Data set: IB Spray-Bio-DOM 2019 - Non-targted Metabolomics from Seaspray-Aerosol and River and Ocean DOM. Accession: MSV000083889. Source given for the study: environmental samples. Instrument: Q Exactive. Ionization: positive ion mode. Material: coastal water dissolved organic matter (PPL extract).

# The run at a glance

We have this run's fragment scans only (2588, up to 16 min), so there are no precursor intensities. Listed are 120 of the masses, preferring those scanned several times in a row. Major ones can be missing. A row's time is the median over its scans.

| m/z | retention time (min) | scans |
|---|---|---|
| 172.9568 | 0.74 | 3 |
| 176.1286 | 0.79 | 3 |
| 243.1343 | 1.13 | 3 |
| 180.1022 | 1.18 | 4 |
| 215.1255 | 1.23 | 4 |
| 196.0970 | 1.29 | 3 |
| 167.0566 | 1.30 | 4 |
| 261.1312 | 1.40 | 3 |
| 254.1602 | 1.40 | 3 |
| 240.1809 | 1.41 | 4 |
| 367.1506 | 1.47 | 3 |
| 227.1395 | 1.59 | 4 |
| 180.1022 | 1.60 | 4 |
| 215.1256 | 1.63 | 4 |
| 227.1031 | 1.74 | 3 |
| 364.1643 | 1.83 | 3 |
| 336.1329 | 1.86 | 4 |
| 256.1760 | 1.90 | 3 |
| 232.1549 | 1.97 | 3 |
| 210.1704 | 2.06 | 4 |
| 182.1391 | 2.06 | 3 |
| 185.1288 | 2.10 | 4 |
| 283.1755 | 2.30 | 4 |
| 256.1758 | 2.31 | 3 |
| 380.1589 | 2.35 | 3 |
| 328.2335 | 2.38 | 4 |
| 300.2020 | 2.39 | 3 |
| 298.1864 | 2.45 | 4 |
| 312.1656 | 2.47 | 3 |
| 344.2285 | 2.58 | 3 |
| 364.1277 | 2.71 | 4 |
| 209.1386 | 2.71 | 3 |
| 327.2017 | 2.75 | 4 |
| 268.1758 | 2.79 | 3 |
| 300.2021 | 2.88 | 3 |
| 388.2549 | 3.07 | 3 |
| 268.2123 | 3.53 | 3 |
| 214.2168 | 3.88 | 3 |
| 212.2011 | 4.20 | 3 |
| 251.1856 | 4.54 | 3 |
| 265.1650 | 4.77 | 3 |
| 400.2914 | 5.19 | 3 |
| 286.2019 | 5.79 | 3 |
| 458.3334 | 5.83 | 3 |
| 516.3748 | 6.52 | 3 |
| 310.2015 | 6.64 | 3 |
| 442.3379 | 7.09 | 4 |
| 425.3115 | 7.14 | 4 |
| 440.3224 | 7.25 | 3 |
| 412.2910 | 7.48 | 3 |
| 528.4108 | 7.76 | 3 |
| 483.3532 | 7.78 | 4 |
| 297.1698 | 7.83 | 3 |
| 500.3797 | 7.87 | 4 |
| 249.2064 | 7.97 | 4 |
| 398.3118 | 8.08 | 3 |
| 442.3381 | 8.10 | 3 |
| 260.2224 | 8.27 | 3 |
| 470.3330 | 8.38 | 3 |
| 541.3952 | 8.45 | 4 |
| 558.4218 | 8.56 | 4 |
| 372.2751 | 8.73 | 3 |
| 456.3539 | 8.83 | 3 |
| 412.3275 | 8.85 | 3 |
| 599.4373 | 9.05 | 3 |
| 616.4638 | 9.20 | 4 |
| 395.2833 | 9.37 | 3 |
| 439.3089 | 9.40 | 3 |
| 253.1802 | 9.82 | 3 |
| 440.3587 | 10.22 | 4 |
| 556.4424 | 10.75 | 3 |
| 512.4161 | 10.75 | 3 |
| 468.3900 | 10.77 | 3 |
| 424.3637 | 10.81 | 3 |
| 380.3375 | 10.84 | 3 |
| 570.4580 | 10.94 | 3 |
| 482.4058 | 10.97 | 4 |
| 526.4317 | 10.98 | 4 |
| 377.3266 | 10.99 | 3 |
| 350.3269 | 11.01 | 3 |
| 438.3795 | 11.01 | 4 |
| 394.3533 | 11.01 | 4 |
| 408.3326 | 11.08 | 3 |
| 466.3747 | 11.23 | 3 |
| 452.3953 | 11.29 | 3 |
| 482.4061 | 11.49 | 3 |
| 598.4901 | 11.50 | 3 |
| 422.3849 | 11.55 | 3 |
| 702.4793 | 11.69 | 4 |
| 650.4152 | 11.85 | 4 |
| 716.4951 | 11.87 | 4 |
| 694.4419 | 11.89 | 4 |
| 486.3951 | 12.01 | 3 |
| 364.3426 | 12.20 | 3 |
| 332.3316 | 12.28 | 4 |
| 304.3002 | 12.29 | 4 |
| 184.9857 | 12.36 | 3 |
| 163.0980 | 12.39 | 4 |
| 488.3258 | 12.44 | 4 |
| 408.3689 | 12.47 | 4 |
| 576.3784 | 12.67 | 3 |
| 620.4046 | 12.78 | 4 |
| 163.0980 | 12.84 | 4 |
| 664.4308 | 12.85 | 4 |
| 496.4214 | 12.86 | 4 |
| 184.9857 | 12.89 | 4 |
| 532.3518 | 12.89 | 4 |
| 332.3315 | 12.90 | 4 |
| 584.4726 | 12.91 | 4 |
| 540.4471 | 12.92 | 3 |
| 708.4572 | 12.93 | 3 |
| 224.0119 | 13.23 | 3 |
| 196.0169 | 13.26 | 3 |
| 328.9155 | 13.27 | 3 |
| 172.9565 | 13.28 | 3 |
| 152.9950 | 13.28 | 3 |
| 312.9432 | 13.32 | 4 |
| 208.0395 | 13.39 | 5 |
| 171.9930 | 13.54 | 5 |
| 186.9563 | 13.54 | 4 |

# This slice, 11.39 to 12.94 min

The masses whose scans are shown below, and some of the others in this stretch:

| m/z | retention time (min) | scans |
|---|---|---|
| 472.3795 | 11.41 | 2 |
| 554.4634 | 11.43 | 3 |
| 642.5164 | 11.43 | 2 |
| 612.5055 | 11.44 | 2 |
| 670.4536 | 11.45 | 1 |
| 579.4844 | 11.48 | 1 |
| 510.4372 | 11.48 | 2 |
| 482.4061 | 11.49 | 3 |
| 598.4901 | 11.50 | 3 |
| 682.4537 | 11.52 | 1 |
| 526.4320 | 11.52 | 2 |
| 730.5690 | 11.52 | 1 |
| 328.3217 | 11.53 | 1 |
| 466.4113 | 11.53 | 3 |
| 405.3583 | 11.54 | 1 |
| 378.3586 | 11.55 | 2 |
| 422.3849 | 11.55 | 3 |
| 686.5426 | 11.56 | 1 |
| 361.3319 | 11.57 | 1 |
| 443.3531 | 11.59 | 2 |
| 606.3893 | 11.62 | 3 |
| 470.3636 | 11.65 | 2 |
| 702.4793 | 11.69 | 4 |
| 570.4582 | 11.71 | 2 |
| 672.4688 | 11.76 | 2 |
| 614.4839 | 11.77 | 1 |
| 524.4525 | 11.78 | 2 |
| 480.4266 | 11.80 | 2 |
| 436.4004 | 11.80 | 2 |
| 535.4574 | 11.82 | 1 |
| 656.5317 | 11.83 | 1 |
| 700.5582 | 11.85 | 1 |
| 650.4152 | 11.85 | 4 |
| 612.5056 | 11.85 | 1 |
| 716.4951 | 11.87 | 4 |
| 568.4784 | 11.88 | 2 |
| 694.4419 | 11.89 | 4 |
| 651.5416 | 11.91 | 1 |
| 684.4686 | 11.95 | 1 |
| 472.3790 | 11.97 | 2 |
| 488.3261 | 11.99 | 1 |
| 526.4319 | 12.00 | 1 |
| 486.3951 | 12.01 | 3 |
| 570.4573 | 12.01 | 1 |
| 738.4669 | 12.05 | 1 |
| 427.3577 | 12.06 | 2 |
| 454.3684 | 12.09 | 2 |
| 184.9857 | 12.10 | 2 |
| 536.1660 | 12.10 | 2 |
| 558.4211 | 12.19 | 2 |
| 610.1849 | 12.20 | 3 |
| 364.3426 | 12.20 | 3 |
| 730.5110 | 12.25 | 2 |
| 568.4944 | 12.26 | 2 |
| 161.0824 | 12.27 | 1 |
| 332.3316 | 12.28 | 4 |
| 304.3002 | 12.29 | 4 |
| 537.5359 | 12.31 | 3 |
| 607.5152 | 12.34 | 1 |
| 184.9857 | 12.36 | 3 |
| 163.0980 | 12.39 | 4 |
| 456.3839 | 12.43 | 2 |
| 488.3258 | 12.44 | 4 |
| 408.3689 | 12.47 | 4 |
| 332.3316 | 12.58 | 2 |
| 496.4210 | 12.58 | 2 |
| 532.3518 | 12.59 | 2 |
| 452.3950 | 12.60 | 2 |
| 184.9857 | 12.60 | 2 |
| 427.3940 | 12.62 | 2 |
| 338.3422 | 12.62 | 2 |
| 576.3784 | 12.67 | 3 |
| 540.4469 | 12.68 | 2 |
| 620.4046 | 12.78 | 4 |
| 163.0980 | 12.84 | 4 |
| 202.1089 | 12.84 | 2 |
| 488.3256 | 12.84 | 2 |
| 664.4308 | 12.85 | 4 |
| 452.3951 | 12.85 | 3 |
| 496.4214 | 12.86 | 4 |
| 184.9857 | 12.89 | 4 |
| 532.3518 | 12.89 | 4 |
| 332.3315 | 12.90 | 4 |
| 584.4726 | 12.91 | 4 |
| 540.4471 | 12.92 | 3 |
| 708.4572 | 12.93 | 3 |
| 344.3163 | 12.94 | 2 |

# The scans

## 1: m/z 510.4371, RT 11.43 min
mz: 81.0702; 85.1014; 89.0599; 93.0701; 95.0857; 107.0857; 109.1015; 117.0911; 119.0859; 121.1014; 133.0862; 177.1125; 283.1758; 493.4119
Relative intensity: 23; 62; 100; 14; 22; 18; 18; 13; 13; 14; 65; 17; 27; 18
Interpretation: C27H60NO7+; most likely C27H56O7 as [M+NH4]+. No structure assigned. Estimated probability 0.95. Likely class: Organooxygen compounds.
Ranked candidates for C27H56O7 [M+NH4]+: CCCCCCCCCCCCCCCOCCOCCOCCOCCOCCOCCO 52% | something else 48%
Assigned peaks: m/z 493.4119 C27H57O7+ (NH3 lost) | m/z 283.1758 C12H27O7+ | m/z 121.1014 C9H13+ | m/z 119.0859 C9H11+ | m/z 117.0911 C6H13O2+ | m/z 109.1015 C8H13+ | m/z 107.0857 C8H11+ | m/z 95.0857 C7H11+ | m/z 93.0701 C7H9+ | m/z 85.1014 C6H13+ | m/z 81.0702 C6H9+

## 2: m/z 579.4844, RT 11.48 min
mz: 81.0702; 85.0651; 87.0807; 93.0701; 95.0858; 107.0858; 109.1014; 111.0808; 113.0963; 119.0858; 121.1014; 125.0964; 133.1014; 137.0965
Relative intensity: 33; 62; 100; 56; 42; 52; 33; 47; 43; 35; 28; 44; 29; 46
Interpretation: Candidate ion formulas, none certain: C32H67O8+, score 0.58. Top candidate: [M+H]+ of C32H66O8. If C32H67O8+: fragment formulas: 137.0965 C9H13O+, 133.1014 C10H13+, 125.0964 C8H13O+, 121.1014 C9H13+, 119.0858 C9H11+, 113.0963 C7H13O+, 111.0808 C7H11O+, 109.1014 C8H13+, 107.0858 C8H11+, 95.0858 C7H11+, 93.0701 C7H9+, 87.0807 C5H11O+, 85.0651 C5H9O+, 81.0702 C6H9+.

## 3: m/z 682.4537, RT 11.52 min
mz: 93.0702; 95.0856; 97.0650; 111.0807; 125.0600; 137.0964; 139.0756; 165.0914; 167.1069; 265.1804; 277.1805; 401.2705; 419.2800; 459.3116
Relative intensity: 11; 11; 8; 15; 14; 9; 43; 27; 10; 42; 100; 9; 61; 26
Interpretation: Ion formula probably C37H64NO10+. Estimated probability 0.60.
Assigned peaks: m/z 459.3116 C28H43O5+ | m/z 419.2800 C25H39O5+ | m/z 401.2705 C25H37O4+ | m/z 277.1805 C17H25O3+ | m/z 265.1804 C16H25O3+ | m/z 167.1069 C10H15O2+ | m/z 165.0914 C10H13O2+ | m/z 139.0756 C8H11O2+ | m/z 137.0964 C9H13O+ | m/z 125.0600 C7H9O2+ | m/z 111.0807 C7H11O+ | m/z 97.0650 C6H9O+ | m/z 95.0856 C7H11+ | m/z 93.0702 C7H9+

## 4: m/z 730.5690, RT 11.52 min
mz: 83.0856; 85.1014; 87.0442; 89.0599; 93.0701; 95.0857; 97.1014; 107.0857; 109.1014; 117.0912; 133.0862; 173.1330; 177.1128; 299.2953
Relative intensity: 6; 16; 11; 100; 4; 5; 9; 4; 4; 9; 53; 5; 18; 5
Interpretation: Tentatively CCCCCCCCCCCCCCCOCCOCCOCCOCCOCCOCCOCCOCCOCCOCCOCCO or a related isomer (C37H76O12, [M+NH4]+). Estimated probability 0.51. Likely class: Organooxygen compounds.
Ranked candidates for C37H76O12 [M+NH4]+: CCCCCCCCCCCCCCCOCCOCCOCCOCCOCCOCCOCCOCCOCCOCCOCCO 41% | something else 59%
Assigned peaks: m/z 299.2953 C19H39O2+ | m/z 177.1128 C8H17O4+ | m/z 173.1330 C13H17+ | m/z 133.0862 C6H13O3+ | m/z 117.0912 C6H13O2+ | m/z 109.1014 C8H13+ | m/z 107.0857 C8H11+ | m/z 97.1014 C7H13+ | m/z 95.0857 C7H11+ | m/z 89.0599 C4H9O2+ | m/z 87.0442 C4H7O2+ | m/z 85.1014 C6H13+ | m/z 83.0856 C6H11+

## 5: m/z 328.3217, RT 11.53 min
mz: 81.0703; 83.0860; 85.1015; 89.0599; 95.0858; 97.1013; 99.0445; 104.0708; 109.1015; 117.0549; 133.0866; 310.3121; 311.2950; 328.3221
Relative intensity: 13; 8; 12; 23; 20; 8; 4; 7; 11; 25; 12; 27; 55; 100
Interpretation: Tentatively N-(3-hydroxypropyl)heptadecanamide, CCCCCCCCCCCCCCCCC(=O)NCCCO or a related isomer (C20H41NO2, [M+H]+). Estimated probability 0.51.
Assigned peaks: m/z 328.3221 C20H42NO2+ precursor | m/z 311.2950 C20H39O2+ (NH3 lost) | m/z 109.1015 C8H13+ | m/z 104.0708 C4H10NO2+ | m/z 99.0445 C5H7O2+ | m/z 97.1013 C7H13+ | m/z 95.0858 C7H11+ | m/z 85.1015 C6H13+ | m/z 83.0860 C6H11+ | m/z 81.0703 C6H9+

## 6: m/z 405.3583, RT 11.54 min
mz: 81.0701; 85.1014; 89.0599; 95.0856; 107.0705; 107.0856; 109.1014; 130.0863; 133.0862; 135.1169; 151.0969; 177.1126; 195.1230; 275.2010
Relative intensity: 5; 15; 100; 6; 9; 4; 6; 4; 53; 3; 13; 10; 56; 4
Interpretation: Tentatively 2-[2-[2-(2-pentadecoxyethoxy)ethoxy]ethoxy]ethanol, CCCCCCCCCCCCCCCOCCOCCOCCOCCO or a related isomer (C23H48O5, [M+H]+). Estimated probability 0.68. Likely class: Organooxygen compounds.
Assigned peaks: m/z 195.1230 C8H19O5+ | m/z 151.0969 C6H15O4+ | m/z 109.1014 C8H13+ | m/z 107.0856 C8H11+ | m/z 107.0705 C4H11O3+ | m/z 95.0856 C7H11+ | m/z 85.1014 C6H13+ | m/z 81.0701 C6H9+

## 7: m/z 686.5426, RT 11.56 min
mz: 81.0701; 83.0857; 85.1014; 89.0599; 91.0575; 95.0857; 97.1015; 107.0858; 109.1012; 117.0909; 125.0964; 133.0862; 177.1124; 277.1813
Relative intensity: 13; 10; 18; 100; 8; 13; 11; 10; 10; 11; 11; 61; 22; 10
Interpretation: C35H76NO11+; most likely C35H72O11 as [M+NH4]+. No structure assigned. This scan alone may not settle the call. Estimated probability 0.83.
Ranked candidates for C35H72O11 [M+NH4]+: CCCCCCCCCCCCCCCOCCOCCOCCOCCOCCOCCOCCOCCOCCOCCO 27% | CCCCCCCCCCCCCC(C)OCCOCCOCCOCCOCCOCCOCCOCCOCCOCCO (in silico) 3% | something else 70%
Assigned peaks: m/z 177.1124 C8H17O4+ | m/z 133.0862 C6H13O3+ | m/z 125.0964 C8H13O+ | m/z 117.0909 C6H13O2+ | m/z 109.1012 C8H13+ | m/z 107.0858 C8H11+ | m/z 97.1015 C7H13+ | m/z 95.0857 C7H11+ | m/z 89.0599 C4H9O2+ | m/z 85.1014 C6H13+ | m/z 83.0857 C6H11+ | m/z 81.0701 C6H9+

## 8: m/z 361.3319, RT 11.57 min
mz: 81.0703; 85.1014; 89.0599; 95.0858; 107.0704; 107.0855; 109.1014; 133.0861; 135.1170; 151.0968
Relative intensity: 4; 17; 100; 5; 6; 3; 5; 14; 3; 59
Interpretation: Likely 2-[2-(2-pentadecoxyethoxy)ethoxy]ethanol, CCCCCCCCCCCCCCCOCCOCCOCCO or a close isomer (C21H44O4, [M+H]+). Estimated probability 0.72. Likely class: Organooxygen compounds.
Assigned peaks: m/z 151.0968 C6H15O4+ | m/z 109.1014 C8H13+ | m/z 107.0704 C4H11O3+ | m/z 95.0858 C7H11+ | m/z 85.1014 C6H13+

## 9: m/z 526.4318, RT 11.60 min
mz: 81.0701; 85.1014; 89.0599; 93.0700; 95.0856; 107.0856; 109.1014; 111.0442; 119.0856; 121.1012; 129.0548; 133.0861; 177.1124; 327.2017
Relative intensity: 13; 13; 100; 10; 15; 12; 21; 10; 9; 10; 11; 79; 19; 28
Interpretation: C27H60NO8+; most likely C27H56O8 as [M+NH4]+. No structure assigned. This scan alone may not settle the call. Estimated probability 0.92.
Ranked candidates for C27H56O8 [M+NH4]+: CCCCCCCCCCCCCOCCOCCOCCOCCOCCOCCOCCO 17% | CCCCCCCCCCCC(C)OCCOCCOCCOCCOCCOCCOCCO (in silico) 9% | something else 74%
Assigned peaks: m/z 327.2017 C14H31O8+ | m/z 129.0548 C6H9O3+ | m/z 121.1012 C9H13+ | m/z 119.0856 C9H11+ | m/z 111.0442 C6H7O2+ | m/z 109.1014 C8H13+ | m/z 107.0856 C8H11+ | m/z 95.0856 C7H11+ | m/z 93.0700 C7H9+ | m/z 85.1014 C6H13+ | m/z 81.0701 C6H9+

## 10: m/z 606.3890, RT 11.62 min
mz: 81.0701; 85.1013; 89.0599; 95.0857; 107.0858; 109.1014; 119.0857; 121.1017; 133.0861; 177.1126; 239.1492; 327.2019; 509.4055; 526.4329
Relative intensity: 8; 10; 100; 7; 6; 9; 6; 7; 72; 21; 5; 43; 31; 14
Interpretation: C27H60NO11S+; most likely C27H56O11S as [M+NH4]+. No structure assigned. Estimated probability 0.88. Likely class: Organic sulfuric acids and derivatives.
Ranked candidates for C27H56O11S [M+NH4]+: CCCCCCCCCCCCCOCCOCCOCCOCCOCCOCCOCCOS(=O)(=O)O 47% | something else 53%
Assigned peaks: m/z 509.4055 C27H57O8+ (H3NO3S lost) | m/z 327.2019 C14H31O8+ | m/z 239.1492 C10H23O6+ | m/z 177.1126 C8H17O4+ | m/z 133.0861 C6H13O3+ | m/z 121.1017 C9H13+ | m/z 119.0857 C9H11+ | m/z 109.1014 C8H13+ | m/z 107.0858 C8H11+ | m/z 95.0857 C7H11+ | m/z 89.0599 C4H9O2+ | m/z 85.1013 C6H13+ | m/z 81.0701 C6H9+

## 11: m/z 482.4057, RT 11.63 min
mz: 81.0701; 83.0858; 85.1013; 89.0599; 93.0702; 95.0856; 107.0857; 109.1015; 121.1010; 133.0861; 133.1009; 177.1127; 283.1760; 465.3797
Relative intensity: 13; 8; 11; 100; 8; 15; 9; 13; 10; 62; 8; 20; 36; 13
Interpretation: C25H56NO7+; most likely C25H52O7 as [M+NH4]+. No structure assigned. Estimated probability 0.80.
Ranked candidates for C25H52O7 [M+NH4]+: CCCCCCCCCCCCCOCCOCCOCCOCCOCCOCCO 13% | CCCCCCCCCCCC(C)OCCOCCOCCOCCOCCOCCO (in silico) 7% | something else 80%
Assigned peaks: m/z 465.3797 C25H53O7+ (NH3 lost) | m/z 283.1760 C12H27O7+ | m/z 133.1009 C10H13+ | m/z 121.1010 C9H13+ | m/z 109.1015 C8H13+ | m/z 107.0857 C8H11+ | m/z 95.0856 C7H11+ | m/z 93.0702 C7H9+ | m/z 85.1013 C6H13+ | m/z 83.0858 C6H11+ | m/z 81.0701 C6H9+

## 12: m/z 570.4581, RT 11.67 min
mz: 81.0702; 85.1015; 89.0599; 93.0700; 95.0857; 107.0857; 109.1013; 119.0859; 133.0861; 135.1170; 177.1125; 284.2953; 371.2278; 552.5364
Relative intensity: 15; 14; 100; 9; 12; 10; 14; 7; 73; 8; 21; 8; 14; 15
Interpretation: Ion formula probably C29H64NO9+. Estimated probability 0.58.
Assigned peaks: m/z 371.2278 C16H35O9+ | m/z 284.2953 C18H38NO+ | m/z 177.1125 C8H17O4+ | m/z 135.1170 C10H15+ | m/z 133.0861 C6H13O3+ | m/z 119.0859 C9H11+ | m/z 109.1013 C8H13+ | m/z 107.0857 C8H11+ | m/z 95.0857 C7H11+ | m/z 93.0700 C7H9+ | m/z 89.0599 C4H9O2+ | m/z 85.1015 C6H13+ | m/z 81.0702 C6H9+

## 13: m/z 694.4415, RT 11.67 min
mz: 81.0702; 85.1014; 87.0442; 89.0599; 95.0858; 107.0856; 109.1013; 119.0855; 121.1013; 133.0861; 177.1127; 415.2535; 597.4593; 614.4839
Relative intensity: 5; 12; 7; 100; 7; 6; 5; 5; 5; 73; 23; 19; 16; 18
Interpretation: C31H68NO13S+; most likely C31H64O13S as [M+NH4]+. No structure assigned. Estimated probability 0.75.
Ranked candidates for C31H64O13S [M+NH4]+: CCCCCCCCCCCCCOCCOCCOCCOCCOCCOCCOCCOCCOCCOS(=O)(=O)O 35% | something else 65%
Assigned peaks: m/z 597.4593 C31H65O10+ (H3NO3S lost) | m/z 415.2535 C18H39O10+ | m/z 177.1127 C8H17O4+ | m/z 133.0861 C6H13O3+ | m/z 121.1013 C9H13+ | m/z 119.0855 C9H11+ | m/z 109.1013 C8H13+ | m/z 107.0856 C8H11+ | m/z 95.0858 C7H11+ | m/z 89.0599 C4H9O2+ | m/z 87.0442 C4H7O2+ | m/z 85.1014 C6H13+ | m/z 81.0702 C6H9+

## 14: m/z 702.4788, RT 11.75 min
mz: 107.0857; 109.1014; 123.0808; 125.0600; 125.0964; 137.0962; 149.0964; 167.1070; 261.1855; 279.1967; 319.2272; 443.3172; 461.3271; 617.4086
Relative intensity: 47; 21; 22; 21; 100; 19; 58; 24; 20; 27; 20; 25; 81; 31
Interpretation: Tentatively CCC1(C2OC(C3OC(O)(CO)C(C)CC3C)CC2C)CCC(C2(C)CCC3(CC(OC)C(C)C(C(C)C(OC)C(C)C(=O)O)O3)O2)O1 or a related isomer (C37H64O11, [M+NH4]+). Estimated probability 0.52. Likely class: Fatty Acyls.
Assigned peaks: m/z 319.2272 C20H31O3+ | m/z 279.1967 C17H27O3+ | m/z 261.1855 C17H25O2+ | m/z 167.1070 C10H15O2+ | m/z 149.0964 C10H13O+ | m/z 137.0962 C9H13O+ | m/z 125.0964 C8H13O+ | m/z 125.0600 C7H9O2+ | m/z 123.0808 C8H11O+ | m/z 109.1014 C8H13+ | m/z 107.0857 C8H11+

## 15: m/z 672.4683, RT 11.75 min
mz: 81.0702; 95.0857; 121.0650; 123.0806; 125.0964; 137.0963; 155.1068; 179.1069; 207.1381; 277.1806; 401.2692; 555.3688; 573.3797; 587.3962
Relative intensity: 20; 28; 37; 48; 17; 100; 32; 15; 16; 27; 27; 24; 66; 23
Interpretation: Tentatively 26-Deoxymonensin A, CCC1(C2OC(C3OC(C)(O)C(C)CC3C)CC2C)CCC(C2(C)CCC3(CC(O)C(C)C(C(C)C(OC)C(C)C(=O)O)O3)O2)O1 or a related isomer (C36H62O10, [M+NH4]+). Estimated probability 0.52.
Assigned peaks: m/z 587.3962 C35H55O7+ | m/z 573.3797 C34H53O7+ | m/z 555.3688 C34H51O6+ | m/z 277.1806 C17H25O3+ | m/z 207.1381 C13H19O2+ | m/z 179.1069 C11H15O2+ | m/z 155.1068 C9H15O2+ | m/z 137.0963 C9H13O+ | m/z 125.0964 C8H13O+ | m/z 123.0806 C8H11O+ | m/z 121.0650 C8H9O+ | m/z 95.0857 C7H11+ | m/z 81.0702 C6H9+

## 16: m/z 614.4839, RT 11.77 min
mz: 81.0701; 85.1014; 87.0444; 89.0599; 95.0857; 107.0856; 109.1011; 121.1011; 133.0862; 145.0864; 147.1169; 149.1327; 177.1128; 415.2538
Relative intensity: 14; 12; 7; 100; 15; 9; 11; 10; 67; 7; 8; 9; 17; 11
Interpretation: Ion formula probably C31H68NO10+. Estimated probability 0.64.
Ranked candidates for C31H64O10 [M+NH4]+: CCCCCCCCCCCCCOCCOCCOCCOCCOCCOCCOCCOCCOCCO 18% | something else 82%
Assigned peaks: m/z 415.2538 C18H39O10+ | m/z 177.1128 C8H17O4+ | m/z 149.1327 C11H17+ | m/z 147.1169 C11H15+ | m/z 145.0864 C7H13O3+ | m/z 133.0862 C6H13O3+ | m/z 121.1011 C9H13+ | m/z 109.1011 C8H13+ | m/z 107.0856 C8H11+ | m/z 95.0857 C7H11+ | m/z 89.0599 C4H9O2+ | m/z 87.0444 C4H7O2+ | m/z 85.1014 C6H13+ | m/z 81.0701 C6H9+

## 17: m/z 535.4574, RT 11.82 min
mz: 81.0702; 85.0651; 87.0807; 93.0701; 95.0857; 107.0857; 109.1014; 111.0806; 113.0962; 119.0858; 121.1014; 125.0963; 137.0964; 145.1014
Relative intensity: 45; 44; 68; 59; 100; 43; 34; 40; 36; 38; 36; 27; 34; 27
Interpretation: Candidate ion formulas, none certain: C30H63O7+, score 0.77. Top candidate: [M+H]+ of C30H62O7. If C30H63O7+: assigned ions: 145.1014 C11H13+, 137.0964 C9H13O+, 125.0963 C8H13O+, 121.1014 C9H13+, 119.0858 C9H11+, 113.0962 C7H13O+, 111.0806 C7H11O+, 109.1014 C8H13+, 107.0857 C8H11+, 95.0857 C7H11+, 93.0701 C7H9+, 87.0807 C5H11O+, 85.0651 C5H9O+, 81.0702 C6H9+.

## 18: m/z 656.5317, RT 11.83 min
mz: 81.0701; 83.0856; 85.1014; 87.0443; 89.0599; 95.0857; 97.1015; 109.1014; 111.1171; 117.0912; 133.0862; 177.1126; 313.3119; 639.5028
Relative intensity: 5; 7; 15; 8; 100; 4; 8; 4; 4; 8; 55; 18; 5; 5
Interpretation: Tentatively CCCCCCCCCCCCCCCCOCCOCCOCCOCCOCCOCCOCCOCCOCCO or a related isomer (C34H70O10, [M+NH4]+). Estimated probability 0.65. Likely class: Organooxygen compounds.
Assigned peaks: m/z 117.0912 C6H13O2+ | m/z 111.1171 C8H15+ | m/z 109.1014 C8H13+ | m/z 97.1015 C7H13+ | m/z 87.0443 C4H7O2+ | m/z 85.1014 C6H13+ | m/z 83.0856 C6H11+ | m/z 81.0701 C6H9+

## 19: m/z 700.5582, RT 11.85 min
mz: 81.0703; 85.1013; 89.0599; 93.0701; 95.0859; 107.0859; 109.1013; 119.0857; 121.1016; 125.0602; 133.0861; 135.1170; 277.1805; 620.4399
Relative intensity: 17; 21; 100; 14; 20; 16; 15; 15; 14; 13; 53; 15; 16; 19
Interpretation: C36H78NO11+; most likely C36H74O11 as [M+NH4]+. No structure assigned. Estimated probability 0.79.
Ranked candidates for C36H74O11 [M+NH4]+: CCCCCCCCCCCCCCCCOCCOCCOCCOCCOCCOCCOCCOCCOCCOCCO 47% | something else 53%
Assigned peaks: m/z 277.1805 C17H25O3+ | m/z 135.1170 C10H15+ | m/z 133.0861 C6H13O3+ | m/z 125.0602 C7H9O2+ | m/z 121.1016 C9H13+ | m/z 119.0857 C9H11+ | m/z 109.1013 C8H13+ | m/z 107.0859 C8H11+ | m/z 95.0859 C7H11+ | m/z 93.0701 C7H9+ | m/z 89.0599 C4H9O2+ | m/z 85.1013 C6H13+ | m/z 81.0703 C6H9+

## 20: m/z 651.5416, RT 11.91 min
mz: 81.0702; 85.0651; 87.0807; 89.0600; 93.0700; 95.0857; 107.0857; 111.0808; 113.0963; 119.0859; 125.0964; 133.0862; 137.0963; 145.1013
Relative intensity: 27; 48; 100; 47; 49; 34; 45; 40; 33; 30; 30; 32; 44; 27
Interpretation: Small ions: 145.1013 C11H13+, 137.0963 C9H13O+, 133.0862 C6H13O3+, 125.0964 C8H13O+, 119.0859 C9H11+, 113.0963 C7H13O+, 111.0808 C7H11O+, 107.0857 C8H11+, 95.0857 C7H11+, 93.0700 C7H9+, 89.0600 C4H9O2+, 87.0807 C5H11O+, 85.0651 C5H9O+, 81.0702 C6H9+. Candidate ion formulas, none certain: C36H75O9+, score 0.45.

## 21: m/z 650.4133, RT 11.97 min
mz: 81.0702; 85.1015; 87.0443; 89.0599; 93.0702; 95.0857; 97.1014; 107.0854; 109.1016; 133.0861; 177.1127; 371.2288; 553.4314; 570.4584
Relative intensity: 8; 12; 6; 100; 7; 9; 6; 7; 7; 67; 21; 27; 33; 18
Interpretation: Tentatively CCCCCCCCCCCCCOCCOCCOCCOCCOCCOCCOCCOCCOS(=O)(=O)O or a related isomer (C29H60O12S, [M+NH4]+). Estimated probability 0.51. Likely class: Organic sulfuric acids and derivatives.
Ranked candidates for C29H60O12S [M+NH4]+: CCCCCCCCCCCCCOCCOCCOCCOCCOCCOCCOCCOCCOS(=O)(=O)O 40% | something else 60%
Assigned peaks: m/z 553.4314 C29H61O9+ (H3NO3S lost) | m/z 371.2288 C16H35O9+ | m/z 177.1127 C8H17O4+ | m/z 133.0861 C6H13O3+ | m/z 109.1016 C8H13+ | m/z 107.0854 C8H11+ | m/z 97.1014 C7H13+ | m/z 95.0857 C7H11+ | m/z 93.0702 C7H9+ | m/z 89.0599 C4H9O2+ | m/z 87.0443 C4H7O2+ | m/z 85.1015 C6H13+ | m/z 81.0702 C6H9+

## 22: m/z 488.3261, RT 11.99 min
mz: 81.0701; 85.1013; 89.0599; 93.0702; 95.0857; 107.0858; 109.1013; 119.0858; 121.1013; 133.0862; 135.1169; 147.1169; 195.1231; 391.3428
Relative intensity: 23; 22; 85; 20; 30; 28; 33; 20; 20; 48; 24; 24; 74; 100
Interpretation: Tentatively CCCCCCCCCCCCCCOCCOCCOCCOCCOS(=O)(=O)O or a related isomer (C22H46O8S, [M+NH4]+). Estimated probability 0.59.
Assigned peaks: m/z 391.3428 C22H47O5+ (H3NO3S lost) | m/z 195.1231 C8H19O5+ | m/z 147.1169 C11H15+ | m/z 135.1169 C10H15+ | m/z 133.0862 C6H13O3+ | m/z 121.1013 C9H13+ | m/z 119.0858 C9H11+ | m/z 109.1013 C8H13+ | m/z 107.0858 C8H11+ | m/z 95.0857 C7H11+ | m/z 93.0702 C7H9+ | m/z 89.0599 C4H9O2+ | m/z 85.1013 C6H13+ | m/z 81.0701 C6H9+

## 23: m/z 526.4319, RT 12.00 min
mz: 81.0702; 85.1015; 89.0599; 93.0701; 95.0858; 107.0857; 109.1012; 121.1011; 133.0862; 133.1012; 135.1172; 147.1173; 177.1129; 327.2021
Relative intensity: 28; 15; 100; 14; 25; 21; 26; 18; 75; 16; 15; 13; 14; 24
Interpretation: C27H60NO8+; most likely C27H56O8 as [M+NH4]+. No structure assigned. Estimated probability 0.91. Likely class: Organooxygen compounds. This scan alone may not settle the call.
Ranked candidates for C27H56O8 [M+NH4]+: CCCCCCCCCCCCCOCCOCCOCCOCCOCCOCCOCCO 17% | CCCCCCCCCCCC(C)OCCOCCOCCOCCOCCOCCOCCO (in silico) 9% | something else 74%
Assigned peaks: m/z 327.2021 C14H31O8+ | m/z 147.1173 C11H15+ | m/z 135.1172 C10H15+ | m/z 133.1012 C10H13+ | m/z 121.1011 C9H13+ | m/z 109.1012 C8H13+ | m/z 107.0857 C8H11+ | m/z 95.0858 C7H11+ | m/z 93.0701 C7H9+ | m/z 85.1015 C6H13+ | m/z 81.0702 C6H9+

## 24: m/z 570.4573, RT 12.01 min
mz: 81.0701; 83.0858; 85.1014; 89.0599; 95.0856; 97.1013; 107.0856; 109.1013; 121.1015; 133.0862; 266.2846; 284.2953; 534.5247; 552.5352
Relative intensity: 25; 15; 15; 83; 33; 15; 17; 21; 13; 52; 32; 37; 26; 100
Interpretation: Composition C29H64NO9+; not identified further. Estimated probability 0.97. Likely class: Organooxygen compounds.
Assigned peaks: m/z 284.2953 C18H38NO+ | m/z 266.2846 C18H36N+ | m/z 133.0862 C6H13O3+ | m/z 121.1015 C9H13+ | m/z 109.1013 C8H13+ | m/z 107.0856 C8H11+ | m/z 97.1013 C7H13+ | m/z 95.0856 C7H11+ | m/z 89.0599 C4H9O2+ | m/z 85.1014 C6H13+ | m/z 83.0858 C6H11+ | m/z 81.0701 C6H9+

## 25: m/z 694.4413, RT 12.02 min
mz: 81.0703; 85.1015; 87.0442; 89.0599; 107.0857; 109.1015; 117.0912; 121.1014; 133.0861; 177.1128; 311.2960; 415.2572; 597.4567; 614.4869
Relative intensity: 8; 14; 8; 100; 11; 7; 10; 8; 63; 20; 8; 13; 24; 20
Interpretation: C31H68NO13S+; most likely C31H64O13S as [M+NH4]+. No structure assigned. Estimated probability 0.75.
Ranked candidates for C31H64O13S [M+NH4]+: CCCCCCCCCCCCCOCCOCCOCCOCCOCCOCCOCCOCCOCCOS(=O)(=O)O 35% | something else 65%
Assigned peaks: m/z 597.4567 C31H65O10+ (H3NO3S lost) | m/z 177.1128 C8H17O4+ | m/z 133.0861 C6H13O3+ | m/z 121.1014 C9H13+ | m/z 117.0912 C6H13O2+ | m/z 109.1015 C8H13+ | m/z 107.0857 C8H11+ | m/z 89.0599 C4H9O2+ | m/z 87.0442 C4H7O2+ | m/z 85.1015 C6H13+ | m/z 81.0703 C6H9+

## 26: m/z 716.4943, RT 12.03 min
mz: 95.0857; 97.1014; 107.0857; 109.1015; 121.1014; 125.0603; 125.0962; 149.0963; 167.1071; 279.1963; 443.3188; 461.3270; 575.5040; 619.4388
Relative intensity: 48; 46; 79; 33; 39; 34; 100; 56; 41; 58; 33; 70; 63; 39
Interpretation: Tentatively CCC1(C2OC(C3OC(CO)(OC)C(C)CC3C)CC2C)CCC(C2(C)CCC3(CC(O)C(C)C(C(C)C(OC)C(C)C(=O)OC)O3)O2)O1 or a related isomer (C38H66O11, [M+NH4]+). Estimated probability 0.52.
Ranked candidates for C38H66O11 [M+NH4]+: CCC1(C2OC(C3OC(CO)(OC)C(C)CC3C)CC2C)CCC(C2(C)CCC3(CC(O)C(C)C(C(C)C(OC)C(C)C(=O)OC)O3)O2)O1 11% | CCOC(=O)C(C)C(OC)C(C)C1OC2(CCC(C)(C3CCC(CC)(C4OC(C5OC(O)(CO)C(C)CC5C)CC4C)O3)O2)CC(O)C1C (in silico) 3% | something else 86%
Assigned peaks: m/z 575.5040 C37H67O4+ | m/z 279.1963 C17H27O3+ | m/z 167.1071 C10H15O2+ | m/z 149.0963 C10H13O+ | m/z 125.0962 C8H13O+ | m/z 125.0603 C7H9O2+ | m/z 121.1014 C9H13+ | m/z 109.1015 C8H13+ | m/z 107.0857 C8H11+ | m/z 97.1014 C7H13+ | m/z 95.0857 C7H11+

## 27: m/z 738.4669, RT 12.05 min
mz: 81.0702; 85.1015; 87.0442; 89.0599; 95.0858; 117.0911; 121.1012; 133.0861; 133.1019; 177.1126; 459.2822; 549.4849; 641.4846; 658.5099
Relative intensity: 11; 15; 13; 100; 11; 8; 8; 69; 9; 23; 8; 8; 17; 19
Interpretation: C33H72NO14S+; most likely C33H68O14S as [M+NH4]+. No structure assigned. Estimated probability 0.74.
Ranked candidates for C33H68O14S [M+NH4]+: CCCCCCCCCCCCCOCCOCCOCCOCCOCCOCCOCCOCCOCCOCCOS(=O)(=O)O 34% | something else 66%
Assigned peaks: m/z 641.4846 C33H69O11+ (H3NO3S lost) | m/z 177.1126 C8H17O4+ | m/z 133.1019 C10H13+ | m/z 133.0861 C6H13O3+ | m/z 121.1012 C9H13+ | m/z 117.0911 C6H13O2+ | m/z 95.0858 C7H11+ | m/z 89.0599 C4H9O2+ | m/z 87.0442 C4H7O2+ | m/z 85.1015 C6H13+ | m/z 81.0702 C6H9+

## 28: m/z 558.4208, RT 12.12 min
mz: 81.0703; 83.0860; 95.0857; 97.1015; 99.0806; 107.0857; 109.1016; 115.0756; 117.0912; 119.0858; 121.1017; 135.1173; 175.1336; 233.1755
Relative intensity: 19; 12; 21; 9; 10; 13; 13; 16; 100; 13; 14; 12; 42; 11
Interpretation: Likely PPG (9), CC(O)COC(C)COC(C)COC(C)COC(C)COC(C)COC(C)COC(C)COC(C)CO (C27H56O10, [M+NH4]+). Estimated probability 0.77.
Ranked candidates for C27H56O10 [M+NH4]+: PPG (9), CC(O)COC(C)COC(C)COC(C)COC(C)COC(C)COC(C)COC(C)COC(C)CO 77% | something else 23%
Assigned peaks: m/z 233.1755 C12H25O4+ | m/z 175.1336 C9H19O3+ | m/z 135.1173 C10H15+ | m/z 121.1017 C9H13+ | m/z 119.0858 C9H11+ | m/z 117.0912 C6H13O2+ | m/z 115.0756 C6H11O2+ | m/z 109.1016 C8H13+ | m/z 107.0857 C8H11+ | m/z 99.0806 C6H11O+ | m/z 97.1015 C7H13+ | m/z 95.0857 C7H11+ | m/z 83.0860 C6H11+ | m/z 81.0703 C6H9+

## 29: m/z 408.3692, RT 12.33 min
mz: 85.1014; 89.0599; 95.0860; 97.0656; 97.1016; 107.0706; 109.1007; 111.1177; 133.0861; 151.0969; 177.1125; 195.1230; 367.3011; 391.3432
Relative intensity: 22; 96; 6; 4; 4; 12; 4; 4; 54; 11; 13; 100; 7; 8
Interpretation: Tentatively 2-[2-[2-(2-tetradecoxyethoxy)ethoxy]ethoxy]ethanol, CCCCCCCCCCCCCCOCCOCCOCCOCCO or a related isomer (C22H46O5, [M+NH4]+). Estimated probability 0.51. Likely class: Organooxygen compounds.
Ranked candidates for C22H46O5 [M+NH4]+: 2-[2-[2-(2-tetradecoxyethoxy)ethoxy]ethoxy]ethanol, CCCCCCCCCCCCCCOCCOCCOCCOCCO 39% | something else 61%
Assigned peaks: m/z 391.3432 C22H47O5+ (NH3 lost) | m/z 195.1230 C8H19O5+ | m/z 151.0969 C6H15O4+ | m/z 109.1007 C8H13+ | m/z 107.0706 C4H11O3+ | m/z 97.1016 C7H13+ | m/z 97.0656 C6H9O+ | m/z 95.0860 C7H11+ | m/z 85.1014 C6H13+

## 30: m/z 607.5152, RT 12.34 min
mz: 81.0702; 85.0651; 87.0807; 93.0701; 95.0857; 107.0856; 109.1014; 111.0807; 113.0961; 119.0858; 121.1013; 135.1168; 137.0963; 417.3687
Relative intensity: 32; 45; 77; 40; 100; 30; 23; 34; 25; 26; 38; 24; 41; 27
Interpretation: Candidate ion formulas, none certain: C34H71O8+, score 0.60. Top candidate: [M+H]+ of C34H70O8. If C34H71O8+: fragments: 137.0963 C9H13O+, 135.1168 C10H15+, 121.1013 C9H13+, 119.0858 C9H11+, 113.0961 C7H13O+, 111.0807 C7H11O+, 109.1014 C8H13+, 107.0856 C8H11+, 95.0857 C7H11+, 93.0701 C7H9+, 87.0807 C5H11O+, 85.0651 C5H9O+, 81.0702 C6H9+.

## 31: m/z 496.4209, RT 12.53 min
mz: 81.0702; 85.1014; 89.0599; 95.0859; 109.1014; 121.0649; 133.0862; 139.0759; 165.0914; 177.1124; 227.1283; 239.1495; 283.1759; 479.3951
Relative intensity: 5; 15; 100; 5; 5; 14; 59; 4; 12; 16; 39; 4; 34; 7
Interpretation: Tentatively 3,6,9,12,15,18-Hexaoxadotriacontan-1-ol, CCCCCCCCCCCCCCOCCOCCOCCOCCOCCOCCO or a related isomer (C26H54O7, [M+NH4]+). Estimated probability 0.51. Likely class: Organooxygen compounds.
Ranked candidates for C26H54O7 [M+NH4]+: 3,6,9,12,15,18-Hexaoxadotriacontan-1-ol, CCCCCCCCCCCCCCOCCOCCOCCOCCOCCOCCO 34% | something else 66%
Assigned peaks: m/z 479.3951 C26H55O7+ (NH3 lost) | m/z 283.1759 C12H27O7+ | m/z 239.1495 C10H23O6+ | m/z 227.1283 C12H19O4+ | m/z 165.0914 C10H13O2+ | m/z 121.0649 C8H9O+ | m/z 109.1014 C8H13+ | m/z 95.0859 C7H11+ | m/z 85.1014 C6H13+ | m/z 81.0702 C6H9+

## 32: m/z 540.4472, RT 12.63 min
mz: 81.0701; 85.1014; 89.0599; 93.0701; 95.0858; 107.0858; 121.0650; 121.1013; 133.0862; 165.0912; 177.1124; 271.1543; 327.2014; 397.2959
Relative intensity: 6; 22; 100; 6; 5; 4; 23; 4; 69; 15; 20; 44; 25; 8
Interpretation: Tentatively CCCCCCCCCCCCCCOCCOCCOCCOCCOCCOCCOCCO or a related isomer (C28H58O8, [M+NH4]+). Estimated probability 0.51. Likely class: Organooxygen compounds.
Ranked candidates for C28H58O8 [M+NH4]+: CCCCCCCCCCCCCCOCCOCCOCCOCCOCCOCCOCCO 41% | something else 59%
Assigned peaks: m/z 327.2014 C14H31O8+ | m/z 271.1543 C14H23O5+ | m/z 165.0912 C10H13O2+ | m/z 121.1013 C9H13+ | m/z 121.0650 C8H9O+ | m/z 107.0858 C8H11+ | m/z 95.0858 C7H11+ | m/z 93.0701 C7H9+ | m/z 85.1014 C6H13+ | m/z 81.0701 C6H9+

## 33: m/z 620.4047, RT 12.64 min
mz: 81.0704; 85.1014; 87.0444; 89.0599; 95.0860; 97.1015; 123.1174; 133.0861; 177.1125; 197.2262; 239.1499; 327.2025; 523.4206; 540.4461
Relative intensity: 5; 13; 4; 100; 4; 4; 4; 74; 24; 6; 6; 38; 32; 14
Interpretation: Likely CCCCCCCCCCCCCCOCCOCCOCCOCCOCCOCCOCCOS(=O)(=O)O or a close isomer (C28H58O11S, [M+NH4]+). Estimated probability 0.71.
Assigned peaks: m/z 523.4206 C28H59O8+ (H3NO3S lost) | m/z 327.2025 C14H31O8+ | m/z 239.1499 C10H23O6+ | m/z 197.2262 C14H29+ | m/z 177.1125 C8H17O4+ | m/z 133.0861 C6H13O3+ | m/z 123.1174 C9H15+ | m/z 89.0599 C4H9O2+ | m/z 85.1014 C6H13+ | m/z 81.0704 C6H9+

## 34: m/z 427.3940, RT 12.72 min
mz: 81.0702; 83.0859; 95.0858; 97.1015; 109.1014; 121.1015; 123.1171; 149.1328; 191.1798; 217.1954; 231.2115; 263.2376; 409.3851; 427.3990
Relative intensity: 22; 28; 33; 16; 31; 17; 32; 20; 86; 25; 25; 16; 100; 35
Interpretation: C30H51O+; most likely C30H50O as [M+H]+. No structure assigned. Estimated probability 0.97.
Assigned peaks: m/z 427.3990 C30H51O+ precursor | m/z 263.2376 C18H31O+ | m/z 231.2115 C17H27+ | m/z 217.1954 C16H25+ | m/z 191.1798 C14H23+ | m/z 149.1328 C11H17+ | m/z 123.1171 C9H15+ | m/z 121.1015 C9H13+ | m/z 109.1014 C8H13+ | m/z 97.1015 C7H13+ | m/z 95.0858 C7H11+ | m/z 83.0859 C6H11+ | m/z 81.0702 C6H9+

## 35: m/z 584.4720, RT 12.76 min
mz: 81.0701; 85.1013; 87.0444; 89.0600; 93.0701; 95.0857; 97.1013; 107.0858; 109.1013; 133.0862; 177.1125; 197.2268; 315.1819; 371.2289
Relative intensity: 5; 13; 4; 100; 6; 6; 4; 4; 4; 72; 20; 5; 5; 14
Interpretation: Tentatively CCCCCCCCCCCCCCOCCOCCOCCOCCOCCOCCOCCOCCO or a related isomer (C30H62O9, [M+NH4]+). Estimated probability 0.52. Likely class: Organooxygen compounds.
Ranked candidates for C30H62O9 [M+NH4]+: CCCCCCCCCCCCCCOCCOCCOCCOCCOCCOCCOCCOCCO 37% | something else 63%
Assigned peaks: m/z 371.2289 C16H35O9+ | m/z 197.2268 C14H29+ | m/z 177.1125 C8H17O4+ | m/z 133.0862 C6H13O3+ | m/z 109.1013 C8H13+ | m/z 107.0858 C8H11+ | m/z 95.0857 C7H11+ | m/z 93.0701 C7H9+ | m/z 89.0600 C4H9O2+ | m/z 87.0444 C4H7O2+ | m/z 85.1013 C6H13+ | m/z 81.0701 C6H9+

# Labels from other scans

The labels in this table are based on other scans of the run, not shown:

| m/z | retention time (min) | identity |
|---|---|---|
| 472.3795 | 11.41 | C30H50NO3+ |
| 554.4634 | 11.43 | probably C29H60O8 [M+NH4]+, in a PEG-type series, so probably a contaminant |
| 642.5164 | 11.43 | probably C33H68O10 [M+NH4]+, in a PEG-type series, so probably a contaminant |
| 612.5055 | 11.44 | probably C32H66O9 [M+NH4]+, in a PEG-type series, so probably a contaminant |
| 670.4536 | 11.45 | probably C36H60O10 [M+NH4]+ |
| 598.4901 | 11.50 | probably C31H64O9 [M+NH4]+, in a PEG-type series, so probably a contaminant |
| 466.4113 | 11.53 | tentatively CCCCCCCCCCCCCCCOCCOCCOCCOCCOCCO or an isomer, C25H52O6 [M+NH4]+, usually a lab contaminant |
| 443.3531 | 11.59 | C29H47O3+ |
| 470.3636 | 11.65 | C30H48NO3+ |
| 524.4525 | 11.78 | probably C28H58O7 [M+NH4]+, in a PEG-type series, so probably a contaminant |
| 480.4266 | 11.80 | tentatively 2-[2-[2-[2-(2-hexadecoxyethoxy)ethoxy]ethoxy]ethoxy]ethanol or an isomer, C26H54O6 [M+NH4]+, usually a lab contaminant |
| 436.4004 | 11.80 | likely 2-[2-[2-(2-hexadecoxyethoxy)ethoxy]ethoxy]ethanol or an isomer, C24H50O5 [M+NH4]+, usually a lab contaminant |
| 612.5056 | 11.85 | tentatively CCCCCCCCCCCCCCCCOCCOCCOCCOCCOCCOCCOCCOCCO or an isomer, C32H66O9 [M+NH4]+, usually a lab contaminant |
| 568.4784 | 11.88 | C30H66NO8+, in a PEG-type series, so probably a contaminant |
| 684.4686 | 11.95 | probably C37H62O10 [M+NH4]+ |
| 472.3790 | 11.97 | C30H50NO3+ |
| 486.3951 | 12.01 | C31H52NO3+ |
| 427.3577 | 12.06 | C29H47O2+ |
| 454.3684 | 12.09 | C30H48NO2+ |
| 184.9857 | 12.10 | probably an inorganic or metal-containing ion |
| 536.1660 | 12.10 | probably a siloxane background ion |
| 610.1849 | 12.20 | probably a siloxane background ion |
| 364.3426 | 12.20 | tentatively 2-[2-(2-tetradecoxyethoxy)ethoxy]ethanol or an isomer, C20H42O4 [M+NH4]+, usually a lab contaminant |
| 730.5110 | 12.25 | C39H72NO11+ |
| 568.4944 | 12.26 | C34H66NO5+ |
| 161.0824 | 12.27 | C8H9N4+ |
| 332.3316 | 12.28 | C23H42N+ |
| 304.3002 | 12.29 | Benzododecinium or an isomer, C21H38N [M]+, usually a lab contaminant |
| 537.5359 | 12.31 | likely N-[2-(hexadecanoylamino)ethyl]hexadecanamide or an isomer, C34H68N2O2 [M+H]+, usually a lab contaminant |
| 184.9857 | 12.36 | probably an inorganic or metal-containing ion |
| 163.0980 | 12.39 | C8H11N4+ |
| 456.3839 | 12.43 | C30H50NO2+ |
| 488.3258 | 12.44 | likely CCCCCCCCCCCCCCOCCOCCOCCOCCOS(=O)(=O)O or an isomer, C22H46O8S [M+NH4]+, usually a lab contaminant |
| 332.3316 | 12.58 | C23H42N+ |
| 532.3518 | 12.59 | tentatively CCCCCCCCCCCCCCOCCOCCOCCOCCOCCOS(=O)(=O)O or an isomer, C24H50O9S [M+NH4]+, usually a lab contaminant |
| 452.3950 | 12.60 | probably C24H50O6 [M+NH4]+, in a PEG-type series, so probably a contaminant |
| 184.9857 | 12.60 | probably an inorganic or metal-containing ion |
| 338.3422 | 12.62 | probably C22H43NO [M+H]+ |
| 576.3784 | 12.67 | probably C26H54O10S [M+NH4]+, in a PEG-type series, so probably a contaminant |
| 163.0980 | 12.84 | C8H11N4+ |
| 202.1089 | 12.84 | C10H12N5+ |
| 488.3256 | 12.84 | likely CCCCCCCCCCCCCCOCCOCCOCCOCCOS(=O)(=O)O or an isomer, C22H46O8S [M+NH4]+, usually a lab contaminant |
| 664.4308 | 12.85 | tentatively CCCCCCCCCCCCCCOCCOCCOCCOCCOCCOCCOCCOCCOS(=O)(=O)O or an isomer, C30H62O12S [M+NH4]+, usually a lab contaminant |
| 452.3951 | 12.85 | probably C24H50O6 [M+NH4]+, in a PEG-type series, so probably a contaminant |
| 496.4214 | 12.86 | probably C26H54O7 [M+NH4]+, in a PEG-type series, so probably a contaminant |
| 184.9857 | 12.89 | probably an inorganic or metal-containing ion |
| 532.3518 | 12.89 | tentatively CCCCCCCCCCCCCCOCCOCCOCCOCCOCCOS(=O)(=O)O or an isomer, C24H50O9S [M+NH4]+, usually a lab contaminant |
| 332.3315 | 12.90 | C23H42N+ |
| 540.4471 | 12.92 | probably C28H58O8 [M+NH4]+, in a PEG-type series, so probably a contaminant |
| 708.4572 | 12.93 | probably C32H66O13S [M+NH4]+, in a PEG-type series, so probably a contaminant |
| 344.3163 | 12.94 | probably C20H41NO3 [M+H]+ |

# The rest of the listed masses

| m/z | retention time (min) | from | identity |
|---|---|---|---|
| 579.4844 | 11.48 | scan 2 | unknown |
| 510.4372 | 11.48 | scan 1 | probably C27H56O7 [M+NH4]+, in a PEG-type series, so probably a contaminant |
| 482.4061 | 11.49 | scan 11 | probably C25H52O7 [M+NH4]+, in a PEG-type series, so probably a contaminant |
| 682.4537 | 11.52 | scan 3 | tentatively C37H64NO10+ |
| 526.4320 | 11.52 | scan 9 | probably C27H56O8 [M+NH4]+, in a PEG-type series, so probably a contaminant |
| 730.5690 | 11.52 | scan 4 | tentatively CCCCCCCCCCCCCCCOCCOCCOCCOCCOCCOCCOCCOCCOCCOCCOCCO or an isomer, C37H76O12 [M+NH4]+, usually a lab contaminant |
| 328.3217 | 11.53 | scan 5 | tentatively N-(3-hydroxypropyl)heptadecanamide or an isomer, C20H41NO2 [M+H]+ |
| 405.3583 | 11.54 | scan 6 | tentatively 2-[2-[2-(2-pentadecoxyethoxy)ethoxy]ethoxy]ethanol or an isomer, C23H48O5 [M+H]+, usually a lab contaminant |
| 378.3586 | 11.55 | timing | probably [M+NH4]+ of the molecule that gives 361.3319 (likely 2-[2-(2-pentadecoxyethoxy)ethoxy]ethanol or an isomer), usually a lab contaminant |
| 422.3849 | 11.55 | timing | probably [M+NH4]+ of the molecule that gives 405.3583 (C23H48O5), usually a lab contaminant |
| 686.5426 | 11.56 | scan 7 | probably C35H72O11 [M+NH4]+, in a PEG-type series, so probably a contaminant |
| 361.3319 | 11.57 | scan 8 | likely 2-[2-(2-pentadecoxyethoxy)ethoxy]ethanol or an isomer, C21H44O4 [M+H]+, usually a lab contaminant |
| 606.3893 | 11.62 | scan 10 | probably C27H56O11S [M+NH4]+ |
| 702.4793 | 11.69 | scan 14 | tentatively CCC1(C2OC(C3OC(O)(CO)C(C)CC3C)CC2C)CCC(C2(C)CCC3(CC(OC)C(C)C(C(C)C(OC)C(C)C(=O)O)O3)O2)O1 or an isomer, C37H64O11 [M+NH4]+ |
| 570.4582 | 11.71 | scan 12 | tentatively C29H64NO9+, in a PEG-type series, so probably a contaminant |
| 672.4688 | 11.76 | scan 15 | tentatively 26-Deoxymonensin A or an isomer, C36H62O10 [M+NH4]+ |
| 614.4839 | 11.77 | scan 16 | tentatively C31H68NO10+, in a PEG-type series, so probably a contaminant |
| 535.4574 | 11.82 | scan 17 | unknown |
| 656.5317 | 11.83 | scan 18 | tentatively CCCCCCCCCCCCCCCCOCCOCCOCCOCCOCCOCCOCCOCCOCCO or an isomer, C34H70O10 [M+NH4]+, usually a lab contaminant |
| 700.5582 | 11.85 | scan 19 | probably C36H74O11 [M+NH4]+, in a PEG-type series, so probably a contaminant |
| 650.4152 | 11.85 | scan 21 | tentatively CCCCCCCCCCCCCOCCOCCOCCOCCOCCOCCOCCOCCOS(=O)(=O)O or an isomer, C29H60O12S [M+NH4]+, usually a lab contaminant |
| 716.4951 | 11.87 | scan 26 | tentatively CCC1(C2OC(C3OC(CO)(OC)C(C)CC3C)CC2C)CCC(C2(C)CCC3(CC(O)C(C)C(C(C)C(OC)C(C)C(=O)OC)O3)O2)O1 or an isomer, C38H66O11 [M+NH4]+ |
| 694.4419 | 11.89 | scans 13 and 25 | probably C31H64O13S [M+NH4]+ |
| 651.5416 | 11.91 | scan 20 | unknown |
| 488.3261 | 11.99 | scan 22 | tentatively CCCCCCCCCCCCCCOCCOCCOCCOCCOS(=O)(=O)O or an isomer, C22H46O8S [M+NH4]+, usually a lab contaminant |
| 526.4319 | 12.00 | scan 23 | probably C27H56O8 [M+NH4]+, in a PEG-type series, so probably a contaminant |
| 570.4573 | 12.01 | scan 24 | C29H64NO9+, in a PEG-type series, so probably a contaminant |
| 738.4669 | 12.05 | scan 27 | probably C33H68O14S [M+NH4]+ |
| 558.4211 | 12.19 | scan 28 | likely PPG (9), C27H56O10 [M+NH4]+, usually a lab contaminant |
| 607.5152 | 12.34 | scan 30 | unknown |
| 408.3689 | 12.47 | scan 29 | tentatively 2-[2-[2-(2-tetradecoxyethoxy)ethoxy]ethoxy]ethanol or an isomer, C22H46O5 [M+NH4]+, usually a lab contaminant |
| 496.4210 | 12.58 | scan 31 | tentatively 3,6,9,12,15,18-Hexaoxadotriacontan-1-ol or an isomer, C26H54O7 [M+NH4]+, usually a lab contaminant |
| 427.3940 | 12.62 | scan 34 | probably C30H50O [M+H]+ |
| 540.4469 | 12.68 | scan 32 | tentatively CCCCCCCCCCCCCCOCCOCCOCCOCCOCCOCCOCCO or an isomer, C28H58O8 [M+NH4]+, usually a lab contaminant |
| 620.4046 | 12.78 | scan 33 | likely CCCCCCCCCCCCCCOCCOCCOCCOCCOCCOCCOCCOS(=O)(=O)O or an isomer, C28H58O11S [M+NH4]+, usually a lab contaminant |
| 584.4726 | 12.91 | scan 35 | tentatively CCCCCCCCCCCCCCOCCOCCOCCOCCOCCOCCOCCOCCO or an isomer, C30H62O9 [M+NH4]+, usually a lab contaminant |

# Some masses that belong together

- At 11.54 min, 2 masses probably come from one molecule, tentatively 2-[2-[2-(2-pentadecoxyethoxy)ethoxy]ethoxy]ethanol or an isomer (C23H48O5), usually a lab contaminant: 405.3583 [M+H]+ and 422.3849 [M+NH4]+.
- At 11.57 min, 2 masses probably come from one molecule, likely 2-[2-(2-pentadecoxyethoxy)ethoxy]ethanol or an isomer (C21H44O4), usually a lab contaminant: 361.3319 [M+H]+ and 378.3586 [M+NH4]+.